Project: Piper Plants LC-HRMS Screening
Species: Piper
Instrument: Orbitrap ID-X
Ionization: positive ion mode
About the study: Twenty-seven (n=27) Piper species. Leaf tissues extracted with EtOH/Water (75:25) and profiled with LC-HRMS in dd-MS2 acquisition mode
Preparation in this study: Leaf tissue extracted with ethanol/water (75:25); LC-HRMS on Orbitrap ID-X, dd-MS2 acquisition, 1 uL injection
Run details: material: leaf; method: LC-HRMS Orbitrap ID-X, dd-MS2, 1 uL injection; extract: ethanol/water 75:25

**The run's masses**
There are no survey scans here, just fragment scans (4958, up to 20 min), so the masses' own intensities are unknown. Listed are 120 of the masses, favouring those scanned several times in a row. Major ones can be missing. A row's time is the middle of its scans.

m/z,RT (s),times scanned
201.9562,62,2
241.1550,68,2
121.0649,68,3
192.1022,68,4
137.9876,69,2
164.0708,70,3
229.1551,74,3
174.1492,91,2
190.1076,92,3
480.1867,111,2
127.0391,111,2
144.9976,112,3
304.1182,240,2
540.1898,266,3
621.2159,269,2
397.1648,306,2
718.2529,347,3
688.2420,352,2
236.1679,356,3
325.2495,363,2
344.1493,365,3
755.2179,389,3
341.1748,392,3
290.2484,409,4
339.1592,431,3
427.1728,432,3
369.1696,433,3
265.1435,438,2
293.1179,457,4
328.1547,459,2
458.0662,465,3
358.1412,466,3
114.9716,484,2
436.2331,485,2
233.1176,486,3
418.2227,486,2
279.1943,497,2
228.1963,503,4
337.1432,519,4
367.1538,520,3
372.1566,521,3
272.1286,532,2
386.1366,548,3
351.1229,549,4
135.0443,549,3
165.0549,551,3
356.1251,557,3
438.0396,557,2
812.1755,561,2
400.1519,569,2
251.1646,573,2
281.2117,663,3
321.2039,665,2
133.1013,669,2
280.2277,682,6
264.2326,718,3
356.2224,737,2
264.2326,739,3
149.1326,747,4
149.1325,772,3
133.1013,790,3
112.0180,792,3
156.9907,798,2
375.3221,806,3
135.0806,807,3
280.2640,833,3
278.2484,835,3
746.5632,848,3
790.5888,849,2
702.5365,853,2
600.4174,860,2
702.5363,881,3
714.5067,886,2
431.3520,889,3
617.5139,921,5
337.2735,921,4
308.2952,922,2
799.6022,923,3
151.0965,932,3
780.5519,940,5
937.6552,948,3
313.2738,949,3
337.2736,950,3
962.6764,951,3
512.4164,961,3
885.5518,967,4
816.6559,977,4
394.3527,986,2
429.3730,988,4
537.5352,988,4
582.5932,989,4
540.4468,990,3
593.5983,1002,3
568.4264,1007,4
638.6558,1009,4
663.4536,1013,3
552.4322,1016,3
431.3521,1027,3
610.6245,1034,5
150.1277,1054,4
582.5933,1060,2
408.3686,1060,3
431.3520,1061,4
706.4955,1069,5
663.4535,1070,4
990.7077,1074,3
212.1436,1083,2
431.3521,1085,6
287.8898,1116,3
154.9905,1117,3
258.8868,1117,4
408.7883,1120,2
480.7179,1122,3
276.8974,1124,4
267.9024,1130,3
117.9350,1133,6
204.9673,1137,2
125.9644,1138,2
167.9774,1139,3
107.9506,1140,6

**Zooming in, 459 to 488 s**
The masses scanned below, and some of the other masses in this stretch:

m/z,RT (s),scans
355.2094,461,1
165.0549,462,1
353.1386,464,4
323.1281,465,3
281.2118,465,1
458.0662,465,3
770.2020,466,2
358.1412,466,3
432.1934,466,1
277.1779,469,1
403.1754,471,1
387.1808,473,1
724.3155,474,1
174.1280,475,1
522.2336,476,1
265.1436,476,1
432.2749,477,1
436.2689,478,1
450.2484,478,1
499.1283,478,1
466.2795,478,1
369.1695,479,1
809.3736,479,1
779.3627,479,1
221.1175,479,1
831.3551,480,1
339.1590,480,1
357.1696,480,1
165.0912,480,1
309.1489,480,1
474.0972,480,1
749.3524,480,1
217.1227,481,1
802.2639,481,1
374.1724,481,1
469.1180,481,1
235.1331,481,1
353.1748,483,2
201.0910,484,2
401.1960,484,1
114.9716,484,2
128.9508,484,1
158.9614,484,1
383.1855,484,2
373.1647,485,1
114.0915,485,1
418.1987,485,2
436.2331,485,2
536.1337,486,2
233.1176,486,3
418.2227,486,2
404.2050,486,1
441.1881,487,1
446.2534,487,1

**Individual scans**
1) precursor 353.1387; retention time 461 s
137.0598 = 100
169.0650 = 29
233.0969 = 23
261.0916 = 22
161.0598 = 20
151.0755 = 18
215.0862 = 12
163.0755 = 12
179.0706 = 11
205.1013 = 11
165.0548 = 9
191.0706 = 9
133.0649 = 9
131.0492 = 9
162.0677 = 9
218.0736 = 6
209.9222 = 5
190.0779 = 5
Ion formula probably C21H21O5+. (p = 0.70).
Peaks: 131.0492 = C9H7O+; 133.0649 = C9H9O+; 137.0598 = C8H9O2+; 151.0755 = C9H11O2+; 161.0598 = C10H9O2+; 163.0755 = C10H11O2+; 165.0548 = C9H9O3+; 169.0650 = C12H9O+; 179.0706 = C10H11O3+; 191.0706 = C11H11O3+; 205.1013 = C16H13+; 215.0862 = C17H11+; 233.0969 = C17H13O+; 261.0916 = C18H13O2+ (loss of C3H8O3)

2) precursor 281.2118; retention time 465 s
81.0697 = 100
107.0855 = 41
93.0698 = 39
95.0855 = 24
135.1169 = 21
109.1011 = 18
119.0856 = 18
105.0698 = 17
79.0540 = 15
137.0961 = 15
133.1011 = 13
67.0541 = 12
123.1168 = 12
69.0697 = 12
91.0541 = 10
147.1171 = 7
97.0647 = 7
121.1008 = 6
The ion is C17H29O3+. (p = 1.00).
Peaks: 67.0541 = C5H7+; 69.0697 = C5H9+; 79.0540 = C6H7+; 81.0697 = C6H9+; 91.0541 = C7H7+; 93.0698 = C7H9+; 95.0855 = C7H11+; 97.0647 = C6H9O+; 105.0698 = C8H9+; 107.0855 = C8H11+; 109.1011 = C8H13+; 119.0856 = C9H11+; 121.1008 = C9H13+; 123.1168 = C9H15+; 133.1011 = C10H13+; 135.1169 = C10H15+; 137.0961 = C9H13O+; 147.1171 = C11H15+

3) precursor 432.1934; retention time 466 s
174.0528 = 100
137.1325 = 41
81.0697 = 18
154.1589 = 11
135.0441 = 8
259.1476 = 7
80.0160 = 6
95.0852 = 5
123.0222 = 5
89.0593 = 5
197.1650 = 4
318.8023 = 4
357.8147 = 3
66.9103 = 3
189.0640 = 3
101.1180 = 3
Small ions: 154.1589 C10H20N+, 137.1325 C10H17+, 95.0852 C7H11+, 81.0697 C6H9+.

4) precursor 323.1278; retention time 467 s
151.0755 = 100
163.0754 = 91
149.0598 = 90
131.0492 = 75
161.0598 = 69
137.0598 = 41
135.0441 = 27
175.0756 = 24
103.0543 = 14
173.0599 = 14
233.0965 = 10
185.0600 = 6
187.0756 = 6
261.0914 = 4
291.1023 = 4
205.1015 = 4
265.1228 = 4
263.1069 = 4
The ion is C20H19O4+. (p = 1.00).
Peaks: 103.0543 = C8H7+; 131.0492 = C9H7O+; 135.0441 = C8H7O2+; 137.0598 = C8H9O2+; 149.0598 = C9H9O2+; 151.0755 = C9H11O2+; 161.0598 = C10H9O2+; 163.0754 = C10H11O2+; 173.0599 = C11H9O2+; 175.0756 = C11H11O2+; 185.0600 = C12H9O2+; 187.0756 = C12H11O2+; 233.0965 = C17H13O+ (loss of C3H6O3); 261.0914 = C18H13O2+ (loss of C2H6O2); 291.1023 = C19H15O3+ (loss of CH4O)

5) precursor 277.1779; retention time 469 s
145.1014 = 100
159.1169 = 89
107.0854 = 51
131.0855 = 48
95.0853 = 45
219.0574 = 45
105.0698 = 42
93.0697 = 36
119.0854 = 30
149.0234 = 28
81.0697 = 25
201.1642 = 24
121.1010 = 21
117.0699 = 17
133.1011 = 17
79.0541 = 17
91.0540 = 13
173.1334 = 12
Small ions: 159.1169 C12H15+, 133.1011 C10H13+, 131.0855 C10H11+, 121.1010 C9H13+, 119.0854 C9H11+, 117.0699 C9H9+, 107.0854 C8H11+, 105.0698 C8H9+, 95.0853 C7H11+, 93.0697 C7H9+, 91.0540 C7H7+, 81.0697 C6H9+, 79.0541 C6H7+.

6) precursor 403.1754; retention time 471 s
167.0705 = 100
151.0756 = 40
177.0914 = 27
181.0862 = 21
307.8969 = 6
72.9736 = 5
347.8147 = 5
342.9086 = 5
Tentatively COc1ccc(CC2COC(=O)C2Cc2cc(OC)c(O)c(OC)c2)cc1OC or a related isomer (C22H26O7, [M+H]+). (p = 0.52).
Peaks: 151.0756 = C9H11O2+; 167.0705 = C9H11O3+; 177.0914 = C11H13O2+; 181.0862 = C10H13O3+
Ranked candidates for C22H26O7 [M+H]+: COc1ccc(CC2COC(=O)C2Cc2cc(OC)c(O)c(OC)c2)cc1OC (0.27); none of these (0.73)

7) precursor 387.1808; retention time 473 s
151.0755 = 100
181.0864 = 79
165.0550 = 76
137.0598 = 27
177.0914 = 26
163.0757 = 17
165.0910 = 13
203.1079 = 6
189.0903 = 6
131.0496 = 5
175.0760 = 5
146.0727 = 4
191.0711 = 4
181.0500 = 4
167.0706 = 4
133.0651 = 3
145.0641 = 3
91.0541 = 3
The ion is C22H27O6+. (p = 1.00).
Peaks: 131.0496 = C9H7O+; 137.0598 = C8H9O2+; 151.0755 = C9H11O2+; 163.0757 = C10H11O2+; 165.0550 = C9H9O3+; 165.0910 = C10H13O2+; 175.0760 = C11H11O2+; 177.0914 = C11H13O2+; 181.0500 = C9H9O4+; 181.0864 = C10H13O3+; 189.0903 = C12H13O2+

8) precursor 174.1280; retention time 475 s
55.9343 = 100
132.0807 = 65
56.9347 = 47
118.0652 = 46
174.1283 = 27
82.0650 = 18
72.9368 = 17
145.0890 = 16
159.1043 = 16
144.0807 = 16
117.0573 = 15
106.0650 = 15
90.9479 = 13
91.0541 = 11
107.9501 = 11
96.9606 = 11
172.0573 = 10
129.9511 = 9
Ion C12H16N+, likely [M+H]+ of C12H15N; structure open. (p = 0.79).
Peaks: 82.0650 = C5H8N+ (loss of C7H8); 91.0541 = C7H7+ (loss of C5H9N); 106.0650 = C7H8N+ (loss of C5H8); 117.0573 = C8H7N+•; 118.0652 = C8H8N+ (loss of C4H8); 132.0807 = C9H10N+ (loss of C3H6); 144.0807 = C10H10N+ (loss of C2H6); 145.0890 = C10H11N+•; 159.1043 = C11H13N+•; 174.1283 = C12H16N+ (precursor)
Ranked candidates for C12H15N [M+H]+: 2,2,4-Trimethyl-1,2-dihydroquinoline, CC1=CC(C)(C)Nc2ccccc21 (0.45); 2,2,3-trimethyl-1H-quinoline, CC1=Cc2ccccc2NC1(C)C (0.06); none of these (0.49)

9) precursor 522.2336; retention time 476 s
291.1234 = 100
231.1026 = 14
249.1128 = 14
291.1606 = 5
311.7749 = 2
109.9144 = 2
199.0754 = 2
Ion C26H36NO10+, likely [M+NH4]+ of C26H32O10; structure open. (p = 0.99).
Peaks: 249.1128 = C14H17O4+; 291.1234 = C16H19O5+
Ranked candidates for C26H32O10 [M+NH4]+: COc1cc(C2c3c(cc(OC)c(O)c3OC)CC(COC(C)=O)C2COC(C)=O)cc(OC)c1O (0.46); none of these (0.54)

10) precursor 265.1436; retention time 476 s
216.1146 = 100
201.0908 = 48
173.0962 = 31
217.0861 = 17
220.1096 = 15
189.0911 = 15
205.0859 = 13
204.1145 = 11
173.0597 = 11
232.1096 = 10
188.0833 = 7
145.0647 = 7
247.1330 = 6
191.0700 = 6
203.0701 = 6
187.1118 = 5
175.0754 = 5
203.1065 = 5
The ion is C15H21O4+. (p = 1.00).
Peaks: 145.0647 = C10H9O+; 173.0962 = C12H13O+ (loss of C3H8O3); 175.0754 = C11H11O2+ (loss of C4H10O2); 187.1118 = C13H15O+ (loss of C2H6O3); 189.0911 = C12H13O2+ (loss of C3H8O2); 191.0700 = C11H11O3+ (loss of C4H10O); 201.0908 = C13H13O2+; 203.0701 = C12H11O3+; 203.1065 = C13H15O2+ (loss of C2H6O2); 204.1145 = C13H16O2+•; 205.0859 = C12H13O3+ (loss of C3H8O); 216.1146 = C14H16O2+•; 217.0861 = C13H13O3+; 220.1096 = C13H16O3+•; 247.1330 = C15H19O3+ (loss of H2O)

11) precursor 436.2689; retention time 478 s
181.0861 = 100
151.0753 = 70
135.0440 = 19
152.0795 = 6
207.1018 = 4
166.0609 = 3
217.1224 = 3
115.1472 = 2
Tentatively COCC(Cc1ccc(OC)c(OC)c1)C(COC)Cc1ccc(OC)c(OC)c1 or a related isomer (C24H34O6, [M+NH4]+). (p = 0.67).
Peaks: 135.0440 = C8H7O2+; 151.0753 = C9H11O2+; 181.0861 = C10H13O3+; 207.1018 = C12H15O3+
Ranked candidates for C24H34O6 [M+NH4]+: COCC(Cc1ccc(OC)c(OC)c1)C(COC)Cc1ccc(OC)c(OC)c1 (0.26); none of these (0.74)

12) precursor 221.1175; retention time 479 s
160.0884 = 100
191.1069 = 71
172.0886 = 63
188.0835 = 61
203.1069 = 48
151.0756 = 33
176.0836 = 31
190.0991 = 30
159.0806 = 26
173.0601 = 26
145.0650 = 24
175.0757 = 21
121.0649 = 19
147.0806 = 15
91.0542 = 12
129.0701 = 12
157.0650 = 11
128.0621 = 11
The ion is C13H17O3+. (p = 1.00).
Peaks: 91.0542 = C7H7+; 121.0649 = C8H9O+; 128.0621 = C10H8+•; 129.0701 = C10H9+ (loss of C3H8O3); 145.0650 = C10H9O+ (loss of C3H8O2); 147.0806 = C10H11O+ (loss of C3H6O2); 151.0756 = C9H11O2+ (loss of C4H6O); 157.0650 = C11H9O+; 159.0806 = C11H11O+ (loss of C2H6O2); 160.0884 = C11H12O+•; 172.0886 = C12H12O+•; 173.0601 = C11H9O2+; 175.0757 = C11H11O2+ (loss of C2H6O); 176.0836 = C11H12O2+•; 188.0835 = C12H12O2+•; 190.0991 = C12H14O2+•; 191.1069 = C12H15O2+ (loss of CH2O); 203.1069 = C13H15O2+ (loss of H2O)

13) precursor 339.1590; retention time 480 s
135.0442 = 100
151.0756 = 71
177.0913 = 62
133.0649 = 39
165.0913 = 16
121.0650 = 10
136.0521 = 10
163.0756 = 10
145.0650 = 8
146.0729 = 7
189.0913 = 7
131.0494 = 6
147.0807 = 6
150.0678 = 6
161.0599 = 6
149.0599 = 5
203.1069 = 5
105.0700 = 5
The ion is C21H23O4+. (p = 0.99).
Peaks: 105.0700 = C8H9+; 121.0650 = C8H9O+; 131.0494 = C9H7O+; 133.0649 = C9H9O+; 135.0442 = C8H7O2+; 145.0650 = C10H9O+; 147.0807 = C10H11O+; 149.0599 = C9H9O2+; 151.0756 = C9H11O2+; 161.0599 = C10H9O2+; 163.0756 = C10H11O2+; 165.0913 = C10H13O2+; 177.0913 = C11H13O2+; 189.0913 = C12H13O2+; 203.1069 = C13H15O2+

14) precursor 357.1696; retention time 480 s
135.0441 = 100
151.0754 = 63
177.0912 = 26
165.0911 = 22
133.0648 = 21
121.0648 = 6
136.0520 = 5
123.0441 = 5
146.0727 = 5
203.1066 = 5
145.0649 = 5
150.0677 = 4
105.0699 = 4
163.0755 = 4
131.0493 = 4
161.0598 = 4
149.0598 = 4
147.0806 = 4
Ion C21H25O5+, likely [M+H]+ of C21H24O5; structure open. (p = 0.88).
Peaks: 105.0699 = C8H9+; 121.0648 = C8H9O+; 123.0441 = C7H7O2+; 133.0648 = C9H9O+; 135.0441 = C8H7O2+; 145.0649 = C10H9O+; 151.0754 = C9H11O2+; 165.0911 = C10H13O2+; 177.0912 = C11H13O2+; 203.1066 = C13H15O2+

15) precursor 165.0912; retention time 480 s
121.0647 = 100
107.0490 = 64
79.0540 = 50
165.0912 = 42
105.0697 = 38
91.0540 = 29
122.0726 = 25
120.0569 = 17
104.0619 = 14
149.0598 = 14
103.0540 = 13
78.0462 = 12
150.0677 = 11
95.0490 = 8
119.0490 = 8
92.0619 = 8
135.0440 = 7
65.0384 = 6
The ion is C10H13O2+. Possibly formed in the source. (p = 1.00).
Peaks: 65.0384 = C5H5+; 78.0462 = C6H6+•; 79.0540 = C6H7+ (loss of C4H6O2); 91.0540 = C7H7+ (loss of C3H6O2); 95.0490 = C6H7O+ (loss of C4H6O); 103.0540 = C8H7+ (loss of C2H6O2); 104.0619 = C8H8+•; 105.0697 = C8H9+ (loss of C2H4O2); 107.0490 = C7H7O+ (loss of C3H6O); 119.0490 = C8H7O+ (loss of C2H6O); 120.0569 = C8H8O+•; 121.0647 = C8H9O+ (loss of C2H4O); 122.0726 = C8H10O+•; 135.0440 = C8H7O2+ (loss of C2H6); 149.0598 = C9H9O2+ (loss of CH4); 150.0677 = C9H10O2+•; 165.0912 = C10H13O2+ (precursor)

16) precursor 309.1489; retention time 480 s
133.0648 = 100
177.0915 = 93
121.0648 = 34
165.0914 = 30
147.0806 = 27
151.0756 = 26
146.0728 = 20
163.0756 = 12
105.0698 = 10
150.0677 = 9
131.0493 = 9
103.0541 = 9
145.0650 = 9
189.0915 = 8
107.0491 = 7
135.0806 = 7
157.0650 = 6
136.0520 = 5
The ion is C20H21O3+. (p = 0.99).
Peaks: 103.0541 = C8H7+; 105.0698 = C8H9+; 107.0491 = C7H7O+; 121.0648 = C8H9O+; 131.0493 = C9H7O+; 133.0648 = C9H9O+; 135.0806 = C9H11O+; 145.0650 = C10H9O+; 146.0728 = C10H10O+•; 147.0806 = C10H11O+; 151.0756 = C9H11O2+; 157.0650 = C11H9O+; 163.0756 = C10H11O2+; 165.0914 = C10H13O2+; 177.0915 = C11H13O2+; 189.0915 = C12H13O2+

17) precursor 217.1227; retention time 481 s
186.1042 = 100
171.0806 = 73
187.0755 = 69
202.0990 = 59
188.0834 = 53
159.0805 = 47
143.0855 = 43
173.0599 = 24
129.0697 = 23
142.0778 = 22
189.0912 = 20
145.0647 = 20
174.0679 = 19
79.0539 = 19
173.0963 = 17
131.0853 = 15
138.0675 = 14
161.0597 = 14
The ion is C14H17O2+. (p = 1.00).
Peaks: 79.0539 = C6H7+; 129.0697 = C10H9+ (loss of C4H8O2); 131.0853 = C10H11+ (loss of C4H6O2); 138.0675 = C8H10O2+•; 142.0778 = C11H10+•; 143.0855 = C11H11+ (loss of C3H6O2); 145.0647 = C10H9O+ (loss of C4H8O); 159.0805 = C11H11O+ (loss of C3H6O); 161.0597 = C10H9O2+ (loss of C4H8); 171.0806 = C12H11O+ (loss of C2H6O); 173.0599 = C11H9O2+ (loss of C3H8); 173.0963 = C12H13O+ (loss of C2H4O); 174.0679 = C11H10O2+•; 186.1042 = C13H14O+•; 187.0755 = C12H11O2+ (loss of C2H6); 188.0834 = C12H12O2+•; 189.0912 = C12H13O2+ (loss of C2H4); 202.0990 = C13H14O2+•

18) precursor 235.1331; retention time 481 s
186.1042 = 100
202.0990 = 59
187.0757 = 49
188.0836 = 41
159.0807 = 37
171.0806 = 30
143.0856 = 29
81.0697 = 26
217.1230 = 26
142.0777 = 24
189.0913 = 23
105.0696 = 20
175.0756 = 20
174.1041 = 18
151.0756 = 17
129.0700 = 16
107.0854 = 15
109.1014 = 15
The ion is C14H19O3+. (p = 1.00).
Peaks: 81.0697 = C6H9+; 105.0696 = C8H9+; 107.0854 = C8H11+; 109.1014 = C8H13+; 129.0700 = C10H9+; 142.0777 = C11H10+•; 143.0856 = C11H11+ (loss of C3H8O3); 151.0756 = C9H11O2+ (loss of C5H8O); 159.0807 = C11H11O+ (loss of C3H8O2); 171.0806 = C12H11O+; 174.1041 = C12H14O+•; 175.0756 = C11H11O2+ (loss of C3H8O); 186.1042 = C13H14O+•; 187.0757 = C12H11O2+; 188.0836 = C12H12O2+•; 189.0913 = C12H13O2+ (loss of C2H6O); 202.0990 = C13H14O2+•; 217.1230 = C14H17O2+ (loss of H2O)

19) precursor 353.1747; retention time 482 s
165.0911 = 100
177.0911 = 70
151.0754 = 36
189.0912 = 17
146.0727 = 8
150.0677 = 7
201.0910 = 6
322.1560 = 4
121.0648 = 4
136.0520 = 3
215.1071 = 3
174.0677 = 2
Ion formula probably C22H25O4+. (p = 0.82).
Peaks: 151.0754 = C9H11O2+; 165.0911 = C10H13O2+; 177.0911 = C11H13O2+; 189.0912 = C12H13O2+; 201.0910 = C13H13O2+

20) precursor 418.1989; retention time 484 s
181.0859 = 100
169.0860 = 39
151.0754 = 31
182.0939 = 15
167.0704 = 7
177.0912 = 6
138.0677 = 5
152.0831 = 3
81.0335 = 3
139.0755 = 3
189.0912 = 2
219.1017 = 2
Candidate ion formulas, none certain: C19H33NO7P+ 0.75. Assuming C19H33NO7P+: assigned ions: 182.0939 C6H17NO3P+, 181.0859 C10H13O3+, 177.0912 C11H13O2+, 169.0860 C9H13O3+, 167.0704 C9H11O3+, 151.0754 C9H11O2+.

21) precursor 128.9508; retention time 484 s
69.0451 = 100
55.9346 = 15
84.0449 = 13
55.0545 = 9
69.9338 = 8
Ion formula probably C2H3Cl2O2+. This spectrum alone may not be enough to confirm it. Some main peaks are unassigned, so the spectrum may be mixed.

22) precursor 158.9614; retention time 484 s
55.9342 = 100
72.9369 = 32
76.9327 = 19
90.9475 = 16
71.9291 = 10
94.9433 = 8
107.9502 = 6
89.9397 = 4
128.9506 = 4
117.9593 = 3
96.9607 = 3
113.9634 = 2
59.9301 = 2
Likely salt cluster ion. (p = 0.80)

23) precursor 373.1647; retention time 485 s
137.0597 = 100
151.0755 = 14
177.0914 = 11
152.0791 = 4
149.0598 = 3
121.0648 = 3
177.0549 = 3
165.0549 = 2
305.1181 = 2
[M+H]+, C21H24O6, COc1cc(CC2C(=O)OCC2Cc2ccc(OC)c(OC)c2)ccc1O, arctigenin [level 2].
Peaks: 121.0648 = C8H9O+ methoxybenzyl; 137.0597 = C8H9O2+; 149.0598 = C9H9O2+; 151.0755 = C9H11O2+ (*Cc1ccc(OC)c(OC)c1); 165.0549 = C9H9O3+; 177.0549 = C10H9O3+; 177.0914 = C11H13O2+

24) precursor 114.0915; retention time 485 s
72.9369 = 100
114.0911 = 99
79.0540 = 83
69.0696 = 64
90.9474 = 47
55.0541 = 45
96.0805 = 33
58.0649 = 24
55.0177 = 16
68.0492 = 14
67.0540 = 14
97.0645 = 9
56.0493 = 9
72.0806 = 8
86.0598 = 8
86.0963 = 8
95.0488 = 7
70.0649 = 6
Ion C6H12NO+, likely [M+H]+ of C6H11NO; structure open. (p = 0.79).
Peaks: 55.0177 = C3H3O+ (loss of C3H9N); 55.0541 = C4H7+ (loss of C2H5NO); 56.0493 = C3H6N+ (loss of C3H6O); 58.0649 = C3H8N+ (loss of C3H4O); 67.0540 = C5H7+ (loss of CH5NO); 68.0492 = C4H6N+ (loss of C2H6O); 69.0696 = C5H9+ (loss of CH3NO); 70.0649 = C4H8N+ (loss of C2H4O); 72.0806 = C4H10N+ (loss of C2H2O); 79.0540 = C6H7+ (loss of H2O + NH3); 86.0598 = C4H8NO+ (loss of C2H4); 86.0963 = C5H12N+ (loss of CO); 96.0805 = C6H10N+ (loss of H2O); 97.0645 = C6H9O+ (loss of NH3); 114.0911 = C6H12NO+ (precursor)
Ranked candidates: Caprolactam, OC1=NCCCCC1 as [M+H]+ (0.12); Aminocaproic acid, NCCCCCC(=O)O as [M+H-H2O]+ (0.04); Leucine, CC(C)CC(N)C(=O)O as [M+H-H2O]+ (0.04); 3-iminohexan-2-one, CCCC(=N)C(C)=O as [M+H]+ (0.03); none of these (0.77)

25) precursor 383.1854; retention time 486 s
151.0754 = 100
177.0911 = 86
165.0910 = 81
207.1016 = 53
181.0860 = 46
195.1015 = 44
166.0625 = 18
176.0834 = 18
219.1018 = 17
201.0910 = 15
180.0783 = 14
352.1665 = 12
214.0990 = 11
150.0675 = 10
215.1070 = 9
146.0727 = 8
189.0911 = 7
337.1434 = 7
The ion is C23H27O5+. (p = 0.98).
Peaks: 151.0754 = C9H11O2+; 165.0910 = C10H13O2+; 166.0625 = C9H10O3+•; 176.0834 = C11H12O2+•; 177.0911 = C11H13O2+; 180.0783 = C10H12O3+•; 181.0860 = C10H13O3+; 189.0911 = C12H13O2+; 195.1015 = C11H15O3+; 201.0910 = C13H13O2+; 207.1016 = C12H15O3+; 214.0990 = C14H14O2+•; 215.1070 = C14H15O2+; 219.1018 = C13H15O3+; 337.1434 = C21H21O4+ (loss of C2H6O); 352.1665 = C22H24O4+•

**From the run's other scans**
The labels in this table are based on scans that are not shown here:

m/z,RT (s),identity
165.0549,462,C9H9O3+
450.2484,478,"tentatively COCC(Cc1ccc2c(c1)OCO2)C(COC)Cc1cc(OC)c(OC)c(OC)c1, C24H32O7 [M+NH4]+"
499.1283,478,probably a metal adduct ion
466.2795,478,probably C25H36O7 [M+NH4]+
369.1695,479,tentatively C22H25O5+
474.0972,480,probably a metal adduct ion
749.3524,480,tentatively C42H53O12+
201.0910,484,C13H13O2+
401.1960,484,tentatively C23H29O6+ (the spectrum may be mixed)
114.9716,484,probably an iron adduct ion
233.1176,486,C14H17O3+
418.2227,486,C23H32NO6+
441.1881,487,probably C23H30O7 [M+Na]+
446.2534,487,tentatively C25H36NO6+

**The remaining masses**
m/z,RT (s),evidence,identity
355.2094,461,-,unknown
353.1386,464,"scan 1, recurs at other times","tentatively C21H21O5+ (perhaps background, or a peak's tail)"
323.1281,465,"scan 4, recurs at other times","C20H19O4+ (perhaps background, or a peak's tail)"
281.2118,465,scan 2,C17H29O3+
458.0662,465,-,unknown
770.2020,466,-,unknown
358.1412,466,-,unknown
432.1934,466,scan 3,unknown
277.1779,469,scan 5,unknown
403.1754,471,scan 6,"tentatively COc1ccc(CC2COC(=O)C2Cc2cc(OC)c(O)c(OC)c2)cc1OC or an isomer, C22H26O7 [M+H]+"
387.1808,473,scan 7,C22H27O6+
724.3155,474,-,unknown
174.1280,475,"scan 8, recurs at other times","probably C12H15N [M+H]+ (perhaps background, or a peak's tail)"
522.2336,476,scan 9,probably C26H32O10 [M+NH4]+
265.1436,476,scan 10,C15H21O4+
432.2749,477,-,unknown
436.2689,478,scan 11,"tentatively COCC(Cc1ccc(OC)c(OC)c1)C(COC)Cc1ccc(OC)c(OC)c1 or an isomer, C24H34O6 [M+NH4]+"
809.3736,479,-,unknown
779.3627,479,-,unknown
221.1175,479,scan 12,C13H17O3+
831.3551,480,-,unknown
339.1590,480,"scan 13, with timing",probably [M+H-H2O]+ of the molecule that gives 357.1696 (C21H24O5)
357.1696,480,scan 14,probably C21H24O5 [M+H]+
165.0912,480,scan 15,C10H13O2+
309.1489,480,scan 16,C20H21O3+
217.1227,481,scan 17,C14H17O2+
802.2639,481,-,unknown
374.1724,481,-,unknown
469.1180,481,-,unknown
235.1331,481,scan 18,C14H19O3+
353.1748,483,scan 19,tentatively C22H25O4+
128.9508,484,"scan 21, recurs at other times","tentatively C2H3Cl2O2+ (the spectrum may be mixed) (perhaps background, or a peak's tail)"
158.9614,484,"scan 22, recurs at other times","probably a salt cluster ion (perhaps background, or a peak's tail)"
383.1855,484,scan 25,C23H27O5+
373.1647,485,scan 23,"putatively arctigenin, C21H24O6 [M+H]+"
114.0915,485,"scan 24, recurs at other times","probably C6H11NO [M+H]+ (perhaps background, or a peak's tail)"
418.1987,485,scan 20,unknown
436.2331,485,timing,probably [M+NH4]+ of the molecule that gives 441.1881 (C23H30O7)
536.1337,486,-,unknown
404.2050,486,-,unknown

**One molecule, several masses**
- At 480 s, 2 masses probably come from one molecule, C21H24O5: 357.1696 [M+H]+ and 339.1590 [M+H-H2O]+.
- At 487 s, 2 masses probably come from one molecule, C23H30O7: 441.1881 [M+Na]+ and 436.2331 [M+NH4]+.